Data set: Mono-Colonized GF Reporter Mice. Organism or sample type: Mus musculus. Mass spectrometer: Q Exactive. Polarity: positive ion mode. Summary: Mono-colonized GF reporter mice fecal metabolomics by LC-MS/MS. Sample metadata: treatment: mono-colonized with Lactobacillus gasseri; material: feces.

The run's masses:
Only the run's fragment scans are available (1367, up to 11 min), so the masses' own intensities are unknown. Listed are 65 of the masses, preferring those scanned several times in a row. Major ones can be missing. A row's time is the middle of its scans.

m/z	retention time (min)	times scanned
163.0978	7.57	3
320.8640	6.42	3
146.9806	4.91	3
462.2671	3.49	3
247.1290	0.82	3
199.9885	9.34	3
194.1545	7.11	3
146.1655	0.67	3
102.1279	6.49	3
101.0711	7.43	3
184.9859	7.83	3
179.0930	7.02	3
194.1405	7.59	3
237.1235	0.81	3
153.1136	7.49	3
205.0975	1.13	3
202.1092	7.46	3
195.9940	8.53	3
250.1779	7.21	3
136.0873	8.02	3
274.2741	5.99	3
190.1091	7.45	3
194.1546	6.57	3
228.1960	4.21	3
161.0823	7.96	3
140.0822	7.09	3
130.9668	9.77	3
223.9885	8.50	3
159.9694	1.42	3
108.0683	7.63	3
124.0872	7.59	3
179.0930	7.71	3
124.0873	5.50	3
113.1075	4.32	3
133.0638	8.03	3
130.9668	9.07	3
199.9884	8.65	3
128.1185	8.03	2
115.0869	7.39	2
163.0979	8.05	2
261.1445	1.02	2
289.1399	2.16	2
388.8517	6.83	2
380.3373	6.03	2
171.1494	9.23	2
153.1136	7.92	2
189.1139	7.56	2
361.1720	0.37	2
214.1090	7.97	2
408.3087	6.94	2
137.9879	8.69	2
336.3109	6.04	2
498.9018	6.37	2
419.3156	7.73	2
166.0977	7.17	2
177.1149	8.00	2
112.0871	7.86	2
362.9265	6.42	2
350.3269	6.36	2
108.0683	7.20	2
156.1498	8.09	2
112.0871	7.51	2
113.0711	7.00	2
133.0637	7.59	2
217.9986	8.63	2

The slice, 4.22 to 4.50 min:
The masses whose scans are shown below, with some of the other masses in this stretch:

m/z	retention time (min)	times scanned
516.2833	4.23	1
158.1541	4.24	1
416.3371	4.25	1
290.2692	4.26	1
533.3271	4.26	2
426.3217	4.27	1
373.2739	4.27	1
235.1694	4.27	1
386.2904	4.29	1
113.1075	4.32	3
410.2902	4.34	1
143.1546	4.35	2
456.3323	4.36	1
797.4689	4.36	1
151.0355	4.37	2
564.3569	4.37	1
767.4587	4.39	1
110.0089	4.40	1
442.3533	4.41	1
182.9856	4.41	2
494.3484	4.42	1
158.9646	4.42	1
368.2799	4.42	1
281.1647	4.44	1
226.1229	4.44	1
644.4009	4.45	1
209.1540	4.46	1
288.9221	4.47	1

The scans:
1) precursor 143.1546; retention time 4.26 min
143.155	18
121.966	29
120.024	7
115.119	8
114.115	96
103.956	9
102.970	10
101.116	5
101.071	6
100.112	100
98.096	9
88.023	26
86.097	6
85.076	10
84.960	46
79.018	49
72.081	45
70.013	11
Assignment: Likely formula C8H18N2 ([M+H]+, ion C8H19N2+).
Peaks: 72.081 = C4H10N+ (loss of C4H9N) | 85.076 = C4H9N2+ (loss of C4H10) | 86.097 = C5H12N+ (loss of C3H7N) | 98.096 = C6H12N+ (loss of C2H7N) | 100.112 = C6H14N+ (loss of C2H5N) | 143.155 = C8H19N2+ (precursor)

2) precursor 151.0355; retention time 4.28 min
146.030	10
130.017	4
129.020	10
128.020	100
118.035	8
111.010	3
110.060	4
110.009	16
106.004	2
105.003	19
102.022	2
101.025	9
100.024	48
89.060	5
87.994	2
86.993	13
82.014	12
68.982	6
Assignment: Likely magnesium adduct ion: MgC5H7N2O2+.

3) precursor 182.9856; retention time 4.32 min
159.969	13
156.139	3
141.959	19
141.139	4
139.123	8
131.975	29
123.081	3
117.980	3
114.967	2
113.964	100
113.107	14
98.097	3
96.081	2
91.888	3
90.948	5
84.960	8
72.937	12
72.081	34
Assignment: Likely inorganic or metal-containing ion.

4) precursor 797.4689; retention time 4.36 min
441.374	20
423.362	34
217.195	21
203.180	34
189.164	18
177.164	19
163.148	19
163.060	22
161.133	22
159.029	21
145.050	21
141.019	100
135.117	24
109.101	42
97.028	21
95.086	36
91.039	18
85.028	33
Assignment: [M+H]+ of C42H68O14; a weak lead is Soyasaponin III, CC1(C)CC(O)C2(C)CCC3(C)C(=CCC4C5(C)CCC(OC6OC(C(=O)O)C(O)C(O)C6OC6OC(CO)C(O)C(O)C6O)C(C)(CO)C5CCC43C)C2C1 or something close to it.
Peaks: 85.028 = C4H5O2+ | 91.039 = C3H7O3+ | 95.086 = C7H11+ | 97.028 = C5H5O2+ | 109.101 = C8H13+ | 135.117 = C10H15+ | 141.019 = C6H5O4+ | 145.050 = C6H9O4+ | 159.029 = C6H7O5+ | 161.133 = C12H17+ | 163.060 = C6H11O5+ | 163.148 = C12H19+ | 177.164 = C13H21+ | 189.164 = C14H21+ | 203.180 = C15H23+ | 217.195 = C16H25+ | 423.362 = C30H47O+ | 441.374 = C30H49O2+
Possible structures for C42H68O14 [M+H]+ (probability): Soyasaponin III, CC1(C)CC(O)C2(C)CCC3(C)C(=CCC4C5(C)CCC(OC6OC(C(=O)O)C(O)C(O)C6OC6OC(CO)C(O)C(O)C6O)C(C)(CO)C5CCC43C)C2C1 29% | something else 71%

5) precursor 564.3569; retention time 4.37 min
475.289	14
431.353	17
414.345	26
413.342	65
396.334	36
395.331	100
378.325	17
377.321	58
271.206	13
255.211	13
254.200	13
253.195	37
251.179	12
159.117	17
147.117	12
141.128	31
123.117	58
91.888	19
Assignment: Likely formula C28H50O8S ([M+NH4]+, ion C28H54NO8S+).

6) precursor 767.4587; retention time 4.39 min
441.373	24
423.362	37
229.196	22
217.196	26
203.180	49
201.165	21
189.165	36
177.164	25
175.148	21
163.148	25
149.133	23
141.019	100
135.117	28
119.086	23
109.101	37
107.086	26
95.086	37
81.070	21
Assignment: Likely Soyasaponin IV, CC1(C)CC(O)C2(C)CCC3(C)C(=CCC4C5(C)CCC(OC6OC(C(=O)O)C(O)C(O)C6OC6OCC(O)C(O)C6O)C(C)(CO)C5CCC43C)C2C1 or a close isomer (C41H66O13, [M+H]+).
Peaks: 81.070 = C6H9+ | 95.086 = C7H11+ | 107.086 = C8H11+ | 109.101 = C8H13+ | 119.086 = C9H11+ | 135.117 = C10H15+ | 141.019 = C6H5O4+ | 149.133 = C11H17+ | 163.148 = C12H19+ | 175.148 = C13H19+ | 177.164 = C13H21+ | 189.165 = C14H21+ | 201.165 = C15H21+ | 203.180 = C15H23+ | 217.196 = C16H25+ | 229.196 = C17H25+ | 423.362 = C30H47O+ | 441.373 = C30H49O2+
Possible structures for C41H66O13 [M+H]+ (probability): Soyasaponin IV, CC1(C)CC(O)C2(C)CCC3(C)C(=CCC4C5(C)CCC(OC6OC(C(=O)O)C(O)C(O)C6OC6OCC(O)C(O)C6O)C(C)(CO)C5CCC43C)C2C1 18% | something else 82%

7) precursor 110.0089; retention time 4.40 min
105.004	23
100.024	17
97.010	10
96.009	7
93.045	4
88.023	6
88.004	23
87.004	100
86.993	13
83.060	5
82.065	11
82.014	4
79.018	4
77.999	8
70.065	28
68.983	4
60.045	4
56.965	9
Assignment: Likely magnesium adduct ion: MgC3H4NO2+.

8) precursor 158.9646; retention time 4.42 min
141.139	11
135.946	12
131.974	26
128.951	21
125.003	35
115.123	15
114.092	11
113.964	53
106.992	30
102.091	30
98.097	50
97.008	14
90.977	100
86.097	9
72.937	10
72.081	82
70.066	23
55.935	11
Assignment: Formula: undetermined. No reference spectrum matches.

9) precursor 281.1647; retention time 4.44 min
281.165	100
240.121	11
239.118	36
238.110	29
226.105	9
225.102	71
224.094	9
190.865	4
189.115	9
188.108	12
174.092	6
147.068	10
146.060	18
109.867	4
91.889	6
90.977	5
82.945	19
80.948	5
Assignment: Best ion formula, uncertain: C18H21N2O+.
Peaks: 146.060 = C9H8NO+ (loss of C9H13N) | 147.068 = C9H9NO+• | 174.092 = C11H12NO+ (loss of C7H9N) | 188.108 = C12H14NO+ (loss of C6H7N) | 189.115 = C12H15NO+• | 224.094 = C14H12N2O+• | 225.102 = C14H13N2O+ (loss of C4H8) | 238.110 = C15H14N2O+• | 239.118 = C15H15N2O+ (loss of C3H6) | 281.165 = C18H21N2O+ (precursor)

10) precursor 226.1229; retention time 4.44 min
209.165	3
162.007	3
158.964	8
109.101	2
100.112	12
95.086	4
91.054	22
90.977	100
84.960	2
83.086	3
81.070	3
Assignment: Best ion formula, uncertain: C15H16NO+. Much of the strong signal is not assigned to this ion.

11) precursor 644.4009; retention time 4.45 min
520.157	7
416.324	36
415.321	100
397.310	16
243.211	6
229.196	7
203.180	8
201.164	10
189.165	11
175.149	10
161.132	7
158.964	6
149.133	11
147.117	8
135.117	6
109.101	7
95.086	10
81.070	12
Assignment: Likely formula C33H54O11 ([M+NH4]+, ion C33H58NO11+).
Peaks: 81.070 = C6H9+ | 95.086 = C7H11+ | 109.101 = C8H13+ | 135.117 = C10H15+ | 147.117 = C11H15+ | 149.133 = C11H17+ | 161.132 = C12H17+ | 175.149 = C13H19+ | 189.165 = C14H21+ | 201.164 = C15H21+ | 203.180 = C15H23+ | 229.196 = C17H25+ | 243.211 = C18H27+ | 415.321 = C27H43O3+

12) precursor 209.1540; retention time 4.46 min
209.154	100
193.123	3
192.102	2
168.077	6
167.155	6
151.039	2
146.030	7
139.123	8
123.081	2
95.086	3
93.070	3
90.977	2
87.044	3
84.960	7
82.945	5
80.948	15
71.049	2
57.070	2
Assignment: The ion is C13H21O2+. This scan alone may not settle the call.

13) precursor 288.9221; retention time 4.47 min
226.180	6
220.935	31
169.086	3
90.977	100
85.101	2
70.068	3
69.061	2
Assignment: Likely inorganic or metal-containing ion.

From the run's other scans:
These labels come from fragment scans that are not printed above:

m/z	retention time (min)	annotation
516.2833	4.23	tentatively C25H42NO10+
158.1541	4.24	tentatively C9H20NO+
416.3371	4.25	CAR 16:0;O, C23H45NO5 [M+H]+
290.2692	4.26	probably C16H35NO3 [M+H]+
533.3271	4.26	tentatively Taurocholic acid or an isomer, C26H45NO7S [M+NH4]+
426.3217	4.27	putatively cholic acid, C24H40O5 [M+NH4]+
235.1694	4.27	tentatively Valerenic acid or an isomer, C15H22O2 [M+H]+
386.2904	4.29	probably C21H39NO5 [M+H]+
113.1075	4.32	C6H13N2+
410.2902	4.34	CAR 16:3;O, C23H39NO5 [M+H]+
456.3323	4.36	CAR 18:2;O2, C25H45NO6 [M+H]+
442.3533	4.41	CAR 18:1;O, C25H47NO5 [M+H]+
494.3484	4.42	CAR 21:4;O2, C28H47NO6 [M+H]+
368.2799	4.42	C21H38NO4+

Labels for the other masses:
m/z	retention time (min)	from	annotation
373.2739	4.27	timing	probably [M+H-2H2O]+ of the molecule that gives 426.3217 (putatively cholic acid)
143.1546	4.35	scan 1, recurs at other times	probably C8H18N2 [M+H]+ (perhaps background, or a peak's tail)
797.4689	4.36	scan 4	tentatively Soyasaponin III or an isomer, C42H68O14 [M+H]+
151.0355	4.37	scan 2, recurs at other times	probably a magnesium adduct ion (perhaps background, or a peak's tail)
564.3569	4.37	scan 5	probably C28H50O8S [M+NH4]+
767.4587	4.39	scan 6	likely Soyasaponin IV or an isomer, C41H66O13 [M+H]+
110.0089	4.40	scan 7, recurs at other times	probably a magnesium adduct ion (perhaps background, or a peak's tail)
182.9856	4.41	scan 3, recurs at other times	probably an inorganic or metal-containing ion (perhaps background, or a peak's tail)
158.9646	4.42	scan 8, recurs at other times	unlabelled (perhaps background, or a peak's tail)
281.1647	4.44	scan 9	tentatively C18H21N2O+
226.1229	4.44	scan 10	tentatively C15H16NO+ (the spectrum may be mixed)
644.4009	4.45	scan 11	probably C33H54O11 [M+NH4]+
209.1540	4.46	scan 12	probably C13H21O2+
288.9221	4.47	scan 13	probably an inorganic or metal-containing ion

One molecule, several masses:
- At 4.27 min, 2 masses probably come from one molecule, putatively cholic acid (C24H40O5): 426.3217 [M+NH4]+ and 373.2739 [M+H-2H2O]+.